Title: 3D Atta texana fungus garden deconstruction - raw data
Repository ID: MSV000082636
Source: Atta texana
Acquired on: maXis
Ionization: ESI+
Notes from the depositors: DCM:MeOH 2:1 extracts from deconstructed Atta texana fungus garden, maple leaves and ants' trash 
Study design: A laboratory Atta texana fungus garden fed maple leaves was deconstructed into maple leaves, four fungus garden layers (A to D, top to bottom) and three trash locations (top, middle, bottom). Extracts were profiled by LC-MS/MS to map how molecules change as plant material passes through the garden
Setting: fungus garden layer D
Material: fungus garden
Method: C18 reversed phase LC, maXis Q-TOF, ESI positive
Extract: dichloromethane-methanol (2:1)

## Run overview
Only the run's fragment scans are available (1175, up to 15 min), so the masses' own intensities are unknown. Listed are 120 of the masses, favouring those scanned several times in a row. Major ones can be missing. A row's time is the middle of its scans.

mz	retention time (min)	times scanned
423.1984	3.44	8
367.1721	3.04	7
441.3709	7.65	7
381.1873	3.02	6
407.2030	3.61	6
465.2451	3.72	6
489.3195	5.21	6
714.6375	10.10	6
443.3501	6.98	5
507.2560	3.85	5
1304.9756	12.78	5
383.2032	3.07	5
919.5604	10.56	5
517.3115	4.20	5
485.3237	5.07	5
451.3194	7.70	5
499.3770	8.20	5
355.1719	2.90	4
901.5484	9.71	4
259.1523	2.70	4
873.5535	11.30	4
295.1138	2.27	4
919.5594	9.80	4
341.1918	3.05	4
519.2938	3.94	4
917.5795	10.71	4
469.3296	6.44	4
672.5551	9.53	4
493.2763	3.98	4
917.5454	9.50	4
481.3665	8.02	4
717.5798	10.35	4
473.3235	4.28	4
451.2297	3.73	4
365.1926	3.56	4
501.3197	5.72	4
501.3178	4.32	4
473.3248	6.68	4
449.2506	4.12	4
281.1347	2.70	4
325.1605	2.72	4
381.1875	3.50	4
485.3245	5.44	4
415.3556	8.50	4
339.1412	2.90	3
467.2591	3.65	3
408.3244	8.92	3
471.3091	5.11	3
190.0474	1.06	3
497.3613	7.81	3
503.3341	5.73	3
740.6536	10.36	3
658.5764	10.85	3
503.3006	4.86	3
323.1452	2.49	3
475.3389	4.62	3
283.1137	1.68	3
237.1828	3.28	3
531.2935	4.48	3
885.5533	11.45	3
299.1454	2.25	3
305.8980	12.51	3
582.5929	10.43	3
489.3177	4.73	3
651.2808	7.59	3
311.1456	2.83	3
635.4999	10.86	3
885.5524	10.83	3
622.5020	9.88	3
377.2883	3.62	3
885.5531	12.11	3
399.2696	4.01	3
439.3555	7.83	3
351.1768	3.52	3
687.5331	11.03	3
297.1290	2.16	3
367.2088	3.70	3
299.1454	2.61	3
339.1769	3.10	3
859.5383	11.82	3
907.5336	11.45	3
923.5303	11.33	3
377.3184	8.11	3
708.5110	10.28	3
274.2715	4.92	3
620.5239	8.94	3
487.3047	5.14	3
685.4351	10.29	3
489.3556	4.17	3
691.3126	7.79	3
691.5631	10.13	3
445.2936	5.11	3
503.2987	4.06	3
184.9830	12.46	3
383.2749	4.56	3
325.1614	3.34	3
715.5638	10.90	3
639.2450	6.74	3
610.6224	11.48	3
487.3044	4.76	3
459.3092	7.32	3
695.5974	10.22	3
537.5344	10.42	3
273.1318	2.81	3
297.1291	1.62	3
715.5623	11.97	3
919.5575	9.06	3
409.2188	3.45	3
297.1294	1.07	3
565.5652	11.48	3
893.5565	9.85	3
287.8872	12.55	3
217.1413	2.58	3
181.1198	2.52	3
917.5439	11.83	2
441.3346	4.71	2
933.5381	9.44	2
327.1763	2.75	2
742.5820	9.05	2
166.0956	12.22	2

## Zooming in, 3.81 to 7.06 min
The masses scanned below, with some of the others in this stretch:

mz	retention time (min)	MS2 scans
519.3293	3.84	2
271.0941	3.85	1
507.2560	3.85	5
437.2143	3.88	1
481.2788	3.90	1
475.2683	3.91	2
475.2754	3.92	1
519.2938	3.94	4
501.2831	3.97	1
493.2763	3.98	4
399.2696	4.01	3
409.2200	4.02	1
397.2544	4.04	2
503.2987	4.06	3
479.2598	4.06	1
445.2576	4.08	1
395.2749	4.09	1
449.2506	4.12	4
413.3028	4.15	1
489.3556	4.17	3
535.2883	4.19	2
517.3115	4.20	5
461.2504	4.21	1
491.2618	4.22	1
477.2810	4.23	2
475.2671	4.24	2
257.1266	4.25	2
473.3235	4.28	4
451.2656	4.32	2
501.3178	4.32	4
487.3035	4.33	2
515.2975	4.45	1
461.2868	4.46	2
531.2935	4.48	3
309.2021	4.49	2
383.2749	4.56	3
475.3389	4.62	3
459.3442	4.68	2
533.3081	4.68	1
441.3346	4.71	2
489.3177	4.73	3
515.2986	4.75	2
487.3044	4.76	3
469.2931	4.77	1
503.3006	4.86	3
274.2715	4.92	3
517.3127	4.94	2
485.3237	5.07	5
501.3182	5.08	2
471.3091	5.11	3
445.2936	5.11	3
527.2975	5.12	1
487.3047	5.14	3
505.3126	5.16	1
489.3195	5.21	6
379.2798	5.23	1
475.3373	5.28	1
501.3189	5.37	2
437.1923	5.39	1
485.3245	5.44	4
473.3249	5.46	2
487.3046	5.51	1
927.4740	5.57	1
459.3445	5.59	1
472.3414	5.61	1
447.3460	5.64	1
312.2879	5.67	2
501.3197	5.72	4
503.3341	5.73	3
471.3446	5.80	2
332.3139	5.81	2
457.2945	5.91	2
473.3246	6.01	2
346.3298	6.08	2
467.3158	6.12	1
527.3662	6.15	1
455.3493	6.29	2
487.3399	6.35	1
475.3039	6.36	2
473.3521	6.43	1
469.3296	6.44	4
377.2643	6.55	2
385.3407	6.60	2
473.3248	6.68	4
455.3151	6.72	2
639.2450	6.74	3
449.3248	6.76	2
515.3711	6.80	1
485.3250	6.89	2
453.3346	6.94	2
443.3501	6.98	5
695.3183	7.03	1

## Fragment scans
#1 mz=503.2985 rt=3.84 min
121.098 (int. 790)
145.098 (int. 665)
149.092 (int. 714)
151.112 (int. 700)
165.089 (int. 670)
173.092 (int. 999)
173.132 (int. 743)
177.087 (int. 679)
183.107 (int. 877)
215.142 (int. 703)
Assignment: The ion is C29H43O7+. A better scan would help confirm this. Some main peaks are unassigned, so the spectrum may be mixed.

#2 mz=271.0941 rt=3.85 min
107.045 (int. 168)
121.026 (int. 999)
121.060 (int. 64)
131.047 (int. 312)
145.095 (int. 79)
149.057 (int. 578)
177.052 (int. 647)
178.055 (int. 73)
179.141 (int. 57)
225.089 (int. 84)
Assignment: Tentative composition C14H16NaO4+.
Peak assignments: 121.026 C5H6NaO2+ | 131.047 C7H8NaO+ | 149.057 C7H10NaO2+ | 177.052 C8H10NaO3+ (C6H6O lost) | 225.089 C13H14NaO2+ (CH2O2 lost)

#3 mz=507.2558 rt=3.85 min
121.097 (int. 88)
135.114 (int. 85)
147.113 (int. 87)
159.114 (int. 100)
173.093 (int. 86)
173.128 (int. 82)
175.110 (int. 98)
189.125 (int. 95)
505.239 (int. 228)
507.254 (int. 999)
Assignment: Tentative composition C25H40NaO9+. A better scan would help confirm this.
Peak assignments: 173.093 C10H14NaO+ | 175.110 C10H16NaO+ | 189.125 C11H18NaO+ | 507.254 C25H40NaO9+ (precursor)

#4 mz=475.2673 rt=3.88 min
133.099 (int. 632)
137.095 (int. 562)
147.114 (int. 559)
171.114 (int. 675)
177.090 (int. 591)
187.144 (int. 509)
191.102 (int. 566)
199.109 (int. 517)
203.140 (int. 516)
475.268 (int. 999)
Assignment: Tentative composition C27H39O7+. A better scan would help confirm this. Some main peaks are unassigned, so the spectrum may be mixed.

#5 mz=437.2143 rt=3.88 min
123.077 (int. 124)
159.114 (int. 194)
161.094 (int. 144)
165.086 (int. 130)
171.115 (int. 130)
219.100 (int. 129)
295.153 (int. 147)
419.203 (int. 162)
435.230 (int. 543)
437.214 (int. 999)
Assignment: Tentative composition C21H34NaO8+.
Peak assignments: 123.077 C6H12NaO+ | 161.094 C9H14NaO+ | 219.100 C13H15O3+ | 295.153 C16H23O5+ | 419.203 C21H32NaO7+ (H2O lost) | 437.214 C21H34NaO8+ (precursor)

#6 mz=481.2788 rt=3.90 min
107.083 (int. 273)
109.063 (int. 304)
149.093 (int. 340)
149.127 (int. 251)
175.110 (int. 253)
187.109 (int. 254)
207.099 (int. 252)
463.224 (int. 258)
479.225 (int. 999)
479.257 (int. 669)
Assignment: Fragments with one fitting formula: 149.127 C6H17N2O2+.

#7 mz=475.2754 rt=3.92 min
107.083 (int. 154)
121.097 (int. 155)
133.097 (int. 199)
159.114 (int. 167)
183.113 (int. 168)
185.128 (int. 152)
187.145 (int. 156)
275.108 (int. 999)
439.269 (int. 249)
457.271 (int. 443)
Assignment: Not annotated.

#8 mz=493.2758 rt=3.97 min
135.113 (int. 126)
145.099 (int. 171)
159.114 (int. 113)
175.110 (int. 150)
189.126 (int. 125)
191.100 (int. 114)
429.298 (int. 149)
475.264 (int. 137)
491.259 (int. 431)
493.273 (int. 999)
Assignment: Neutral losses: H2O to 475.264.

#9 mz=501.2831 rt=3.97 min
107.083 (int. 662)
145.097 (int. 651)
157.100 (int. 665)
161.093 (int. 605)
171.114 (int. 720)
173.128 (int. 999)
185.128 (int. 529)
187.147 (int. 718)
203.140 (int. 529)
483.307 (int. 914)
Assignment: Tentative composition C29H41O7+. A better scan would help confirm this. Some main peaks are unassigned, so the spectrum may be mixed.

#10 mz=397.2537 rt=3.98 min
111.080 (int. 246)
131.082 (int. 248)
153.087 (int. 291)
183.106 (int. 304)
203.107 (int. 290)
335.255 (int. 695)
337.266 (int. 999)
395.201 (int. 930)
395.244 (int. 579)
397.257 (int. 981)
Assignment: Fragments with one fitting formula: 131.082 C5H11N2O2+.

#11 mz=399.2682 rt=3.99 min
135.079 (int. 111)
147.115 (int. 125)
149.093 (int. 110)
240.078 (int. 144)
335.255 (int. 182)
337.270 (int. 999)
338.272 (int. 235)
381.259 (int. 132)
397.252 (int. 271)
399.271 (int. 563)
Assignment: Neutral losses: H2O to 381.259.

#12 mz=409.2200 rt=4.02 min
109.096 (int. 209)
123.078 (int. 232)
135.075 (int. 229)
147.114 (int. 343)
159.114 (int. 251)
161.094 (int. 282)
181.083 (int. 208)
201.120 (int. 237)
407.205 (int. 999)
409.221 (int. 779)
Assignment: Tentative composition C22H33O7+. A better scan would help confirm this. Some main peaks are unassigned, so the spectrum may be mixed.

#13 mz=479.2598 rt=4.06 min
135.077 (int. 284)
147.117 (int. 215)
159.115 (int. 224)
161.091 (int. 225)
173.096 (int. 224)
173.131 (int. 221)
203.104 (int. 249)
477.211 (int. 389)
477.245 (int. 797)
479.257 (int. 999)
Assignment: Fragments with one fitting formula: 161.091 C6H13N2O3+, 147.117 C11H15+.

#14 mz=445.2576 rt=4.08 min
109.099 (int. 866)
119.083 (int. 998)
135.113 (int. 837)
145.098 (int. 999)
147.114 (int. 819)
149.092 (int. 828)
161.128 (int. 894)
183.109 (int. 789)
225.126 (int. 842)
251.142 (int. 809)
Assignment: Tentative composition C26H37O6+. Some main peaks are unassigned, so the spectrum may be mixed.

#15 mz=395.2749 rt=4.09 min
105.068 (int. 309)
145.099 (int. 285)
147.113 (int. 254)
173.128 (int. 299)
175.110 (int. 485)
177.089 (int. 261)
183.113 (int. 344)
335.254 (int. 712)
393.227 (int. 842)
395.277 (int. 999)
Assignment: Tentative composition C21H40NaO5+. Another ion of the same compound would help confirm this.

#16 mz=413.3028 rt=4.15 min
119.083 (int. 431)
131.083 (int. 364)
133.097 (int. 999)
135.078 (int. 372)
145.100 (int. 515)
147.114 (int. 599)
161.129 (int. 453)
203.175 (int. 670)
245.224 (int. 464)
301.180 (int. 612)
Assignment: The ion is C27H41O3+. A better scan would help confirm this. Some main peaks are unassigned, so the spectrum may be mixed.

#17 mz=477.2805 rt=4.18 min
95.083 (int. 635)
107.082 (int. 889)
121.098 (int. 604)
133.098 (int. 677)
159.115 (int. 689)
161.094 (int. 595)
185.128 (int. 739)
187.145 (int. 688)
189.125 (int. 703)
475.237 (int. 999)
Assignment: Tentative composition C25H42NaO7+. A better scan would help confirm this.
Peak assignments: 161.094 C9H14NaO+ | 189.125 C11H18NaO+

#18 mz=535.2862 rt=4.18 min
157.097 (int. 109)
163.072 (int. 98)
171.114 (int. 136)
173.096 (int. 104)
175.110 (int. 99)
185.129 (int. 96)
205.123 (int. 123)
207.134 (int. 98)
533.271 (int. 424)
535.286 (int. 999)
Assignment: Tentative composition C29H43O9+. A better scan would help confirm this.

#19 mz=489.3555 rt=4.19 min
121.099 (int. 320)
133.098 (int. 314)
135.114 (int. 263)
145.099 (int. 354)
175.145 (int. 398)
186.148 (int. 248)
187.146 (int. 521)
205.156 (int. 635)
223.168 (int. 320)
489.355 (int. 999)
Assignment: The ion is C30H49O5+. A better scan would help confirm this. Some main peaks are unassigned, so the spectrum may be mixed.

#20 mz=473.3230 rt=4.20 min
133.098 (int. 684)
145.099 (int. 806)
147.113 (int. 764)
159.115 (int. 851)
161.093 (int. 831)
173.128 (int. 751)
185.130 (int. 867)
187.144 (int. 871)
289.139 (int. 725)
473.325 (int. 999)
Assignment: Tentative composition C29H45O5+. A better scan would help confirm this. Some main peaks are unassigned, so the spectrum may be mixed.

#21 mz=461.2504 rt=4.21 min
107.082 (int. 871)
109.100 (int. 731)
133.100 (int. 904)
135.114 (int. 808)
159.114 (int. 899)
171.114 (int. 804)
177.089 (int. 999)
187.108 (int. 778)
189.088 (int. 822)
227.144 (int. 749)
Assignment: Tentative composition C24H38NaO7+.
Peak assignments: 177.089 C9H14NaO2+ | 187.108 C11H16NaO+ | 189.088 C10H14NaO2+ | 227.144 C16H19O+

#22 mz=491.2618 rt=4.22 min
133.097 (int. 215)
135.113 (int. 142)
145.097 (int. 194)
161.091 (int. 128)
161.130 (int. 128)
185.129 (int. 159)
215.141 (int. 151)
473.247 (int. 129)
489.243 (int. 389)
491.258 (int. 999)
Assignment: Fragments with one fitting formula: 161.091 C6H13N2O3+.

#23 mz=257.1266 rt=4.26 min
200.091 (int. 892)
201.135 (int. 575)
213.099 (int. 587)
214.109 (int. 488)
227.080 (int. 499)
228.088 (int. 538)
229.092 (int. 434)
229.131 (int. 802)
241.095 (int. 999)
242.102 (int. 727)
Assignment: The ion is C15H17N2O2+. A better scan would help confirm this. Some main peaks are unassigned, so the spectrum may be mixed.

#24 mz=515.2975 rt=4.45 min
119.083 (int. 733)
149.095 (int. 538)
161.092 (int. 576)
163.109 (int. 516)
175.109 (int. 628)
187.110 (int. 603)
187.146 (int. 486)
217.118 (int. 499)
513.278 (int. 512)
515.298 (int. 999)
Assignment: Tentative composition C28H44NaO7+.
Peak assignments: 163.109 C9H16NaO+ | 175.109 C10H16NaO+ | 187.110 C11H16NaO+ | 515.298 C28H44NaO7+ (precursor)

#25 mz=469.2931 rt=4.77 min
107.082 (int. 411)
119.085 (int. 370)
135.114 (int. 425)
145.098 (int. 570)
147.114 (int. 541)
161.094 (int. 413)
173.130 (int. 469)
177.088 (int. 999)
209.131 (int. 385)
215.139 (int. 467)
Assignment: Tentative composition C29H41O5+. A better scan would help confirm this. Some main peaks are unassigned, so the spectrum may be mixed.

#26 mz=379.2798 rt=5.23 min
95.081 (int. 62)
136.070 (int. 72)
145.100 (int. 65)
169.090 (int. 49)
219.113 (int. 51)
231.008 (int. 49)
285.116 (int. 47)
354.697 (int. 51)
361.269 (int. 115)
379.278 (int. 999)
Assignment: Neutral losses: H2O to 361.269.

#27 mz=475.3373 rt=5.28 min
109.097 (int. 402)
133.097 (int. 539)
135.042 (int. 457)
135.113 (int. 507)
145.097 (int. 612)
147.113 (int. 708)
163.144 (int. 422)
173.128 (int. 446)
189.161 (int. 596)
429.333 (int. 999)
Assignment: Tentative composition C24H47N2O7+.
Peak assignments: 135.113 C5H15N2O2+ | 147.113 C6H15N2O2+ | 163.144 C7H19N2O2+ | 173.128 C8H17N2O2+ | 429.333 C23H45N2O5+ (CH2O2 lost)

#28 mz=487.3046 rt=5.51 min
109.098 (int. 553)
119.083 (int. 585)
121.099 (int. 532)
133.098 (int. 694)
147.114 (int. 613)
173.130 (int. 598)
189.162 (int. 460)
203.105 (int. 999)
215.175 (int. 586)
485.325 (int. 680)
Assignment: The ion is C29H43O6+. A better scan would help confirm this. Some main peaks are unassigned, so the spectrum may be mixed.

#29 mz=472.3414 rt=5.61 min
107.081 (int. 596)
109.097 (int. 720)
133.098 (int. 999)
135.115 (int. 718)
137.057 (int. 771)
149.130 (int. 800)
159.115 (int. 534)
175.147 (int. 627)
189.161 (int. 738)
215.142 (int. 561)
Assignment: Tentative composition C29H46NO4+. Some main peaks are unassigned, so the spectrum may be mixed.

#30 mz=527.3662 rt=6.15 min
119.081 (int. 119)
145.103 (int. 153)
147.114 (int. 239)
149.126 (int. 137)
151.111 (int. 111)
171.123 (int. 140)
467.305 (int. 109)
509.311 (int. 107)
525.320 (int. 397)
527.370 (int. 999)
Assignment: Fragments with one fitting formula: 119.081 C4H11N2O2+.

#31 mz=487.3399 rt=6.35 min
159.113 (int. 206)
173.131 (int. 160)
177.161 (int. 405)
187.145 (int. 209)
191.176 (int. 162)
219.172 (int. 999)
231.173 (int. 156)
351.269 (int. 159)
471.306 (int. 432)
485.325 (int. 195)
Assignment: The ion is C30H47O5+. A better scan would help confirm this.

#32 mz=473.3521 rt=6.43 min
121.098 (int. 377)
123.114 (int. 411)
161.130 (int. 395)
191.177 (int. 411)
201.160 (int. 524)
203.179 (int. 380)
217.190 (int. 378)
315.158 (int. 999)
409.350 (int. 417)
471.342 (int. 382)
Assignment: Unassigned.

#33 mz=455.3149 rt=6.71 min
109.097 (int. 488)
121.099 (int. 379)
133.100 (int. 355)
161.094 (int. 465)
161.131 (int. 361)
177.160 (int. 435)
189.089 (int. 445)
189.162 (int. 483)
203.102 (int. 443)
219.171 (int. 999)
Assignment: Tentative composition C29H43O4+. A better scan would help confirm this. Some main peaks are unassigned, so the spectrum may be mixed.

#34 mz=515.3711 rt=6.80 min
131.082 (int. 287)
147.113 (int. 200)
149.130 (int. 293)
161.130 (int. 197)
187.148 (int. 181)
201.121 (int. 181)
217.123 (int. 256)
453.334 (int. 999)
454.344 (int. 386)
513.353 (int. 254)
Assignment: Tentative composition C32H51O5+. Some main peaks are unassigned, so the spectrum may be mixed.

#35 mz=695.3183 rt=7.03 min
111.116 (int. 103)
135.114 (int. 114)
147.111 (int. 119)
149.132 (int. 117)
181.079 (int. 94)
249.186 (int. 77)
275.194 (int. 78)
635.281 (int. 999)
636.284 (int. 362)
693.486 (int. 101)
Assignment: Fragments with one fitting formula: 149.132 C11H17+, 111.116 C8H15+.

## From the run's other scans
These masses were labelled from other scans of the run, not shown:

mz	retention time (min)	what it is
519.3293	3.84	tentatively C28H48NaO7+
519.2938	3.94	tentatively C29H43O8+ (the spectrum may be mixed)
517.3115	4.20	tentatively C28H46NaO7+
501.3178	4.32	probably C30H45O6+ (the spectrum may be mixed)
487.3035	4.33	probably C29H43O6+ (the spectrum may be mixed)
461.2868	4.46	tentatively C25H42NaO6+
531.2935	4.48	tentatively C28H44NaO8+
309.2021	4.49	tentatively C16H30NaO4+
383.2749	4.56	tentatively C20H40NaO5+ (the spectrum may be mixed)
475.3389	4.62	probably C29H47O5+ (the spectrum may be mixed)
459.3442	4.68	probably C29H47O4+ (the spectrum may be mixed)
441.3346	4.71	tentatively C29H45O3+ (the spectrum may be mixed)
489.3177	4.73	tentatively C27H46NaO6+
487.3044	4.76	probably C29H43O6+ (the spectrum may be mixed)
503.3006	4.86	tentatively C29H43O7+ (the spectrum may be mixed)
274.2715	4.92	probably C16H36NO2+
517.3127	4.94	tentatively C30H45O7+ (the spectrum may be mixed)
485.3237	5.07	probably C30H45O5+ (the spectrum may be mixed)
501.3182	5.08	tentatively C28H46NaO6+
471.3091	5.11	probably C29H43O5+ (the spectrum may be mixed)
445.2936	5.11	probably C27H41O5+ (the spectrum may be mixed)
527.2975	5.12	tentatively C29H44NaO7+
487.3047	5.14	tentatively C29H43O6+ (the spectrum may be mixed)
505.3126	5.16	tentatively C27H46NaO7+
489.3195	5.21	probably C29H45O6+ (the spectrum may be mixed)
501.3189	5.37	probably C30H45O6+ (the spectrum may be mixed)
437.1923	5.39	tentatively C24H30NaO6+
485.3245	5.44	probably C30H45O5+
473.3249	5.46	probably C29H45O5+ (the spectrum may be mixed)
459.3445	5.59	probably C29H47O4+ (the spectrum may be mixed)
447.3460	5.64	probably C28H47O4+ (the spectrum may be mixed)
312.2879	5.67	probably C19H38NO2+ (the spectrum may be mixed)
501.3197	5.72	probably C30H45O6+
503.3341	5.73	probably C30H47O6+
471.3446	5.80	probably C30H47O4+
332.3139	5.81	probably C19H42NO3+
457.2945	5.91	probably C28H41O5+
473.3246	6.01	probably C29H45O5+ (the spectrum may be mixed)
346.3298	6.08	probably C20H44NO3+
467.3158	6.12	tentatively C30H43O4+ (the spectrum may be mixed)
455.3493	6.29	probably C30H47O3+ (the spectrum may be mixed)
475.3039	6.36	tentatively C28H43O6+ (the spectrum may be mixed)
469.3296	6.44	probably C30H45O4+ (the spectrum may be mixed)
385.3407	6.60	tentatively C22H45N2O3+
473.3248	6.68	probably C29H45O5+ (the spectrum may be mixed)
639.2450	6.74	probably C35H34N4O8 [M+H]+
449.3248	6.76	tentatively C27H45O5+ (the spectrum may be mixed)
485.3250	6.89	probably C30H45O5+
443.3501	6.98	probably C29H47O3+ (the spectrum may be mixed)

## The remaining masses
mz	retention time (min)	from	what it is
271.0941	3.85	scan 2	tentatively C14H16NaO4+
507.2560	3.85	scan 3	tentatively C25H40NaO9+
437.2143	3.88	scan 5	tentatively C21H34NaO8+
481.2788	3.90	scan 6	no label
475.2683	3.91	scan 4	tentatively C27H39O7+ (the spectrum may be mixed)
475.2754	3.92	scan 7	no label
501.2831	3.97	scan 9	tentatively C29H41O7+ (the spectrum may be mixed)
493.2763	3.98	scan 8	no label
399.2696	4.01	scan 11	no label
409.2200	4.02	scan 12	tentatively C22H33O7+ (the spectrum may be mixed)
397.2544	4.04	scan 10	no label
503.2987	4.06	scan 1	probably C29H43O7+ (the spectrum may be mixed)
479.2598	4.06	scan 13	no label
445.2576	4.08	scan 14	tentatively C26H37O6+ (the spectrum may be mixed)
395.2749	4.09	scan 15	tentatively C21H40NaO5+
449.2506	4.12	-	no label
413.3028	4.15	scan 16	probably C27H41O3+ (the spectrum may be mixed)
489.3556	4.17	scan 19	probably C30H49O5+ (the spectrum may be mixed)
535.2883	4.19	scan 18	tentatively C29H43O9+
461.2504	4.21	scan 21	tentatively C24H38NaO7+
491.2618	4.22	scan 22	no label
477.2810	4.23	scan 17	tentatively C25H42NaO7+
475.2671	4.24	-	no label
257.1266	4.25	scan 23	probably C15H17N2O2+ (the spectrum may be mixed)
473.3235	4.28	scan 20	tentatively C29H45O5+ (the spectrum may be mixed)
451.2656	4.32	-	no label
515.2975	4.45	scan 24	tentatively C28H44NaO7+
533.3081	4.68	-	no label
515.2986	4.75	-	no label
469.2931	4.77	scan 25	tentatively C29H41O5+ (the spectrum may be mixed)
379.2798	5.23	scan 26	no label
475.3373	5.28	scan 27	tentatively C24H47N2O7+
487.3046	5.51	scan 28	probably C29H43O6+ (the spectrum may be mixed)
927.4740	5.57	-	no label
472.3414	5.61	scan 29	tentatively C29H46NO4+ (the spectrum may be mixed)
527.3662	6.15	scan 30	no label
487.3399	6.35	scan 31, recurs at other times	probably C30H47O5+ (perhaps background, or a peak's tail)
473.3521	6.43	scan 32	no label
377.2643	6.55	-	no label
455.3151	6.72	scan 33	tentatively C29H43O4+ (the spectrum may be mixed)
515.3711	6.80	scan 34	tentatively C32H51O5+ (the spectrum may be mixed)
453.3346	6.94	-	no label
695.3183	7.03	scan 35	no label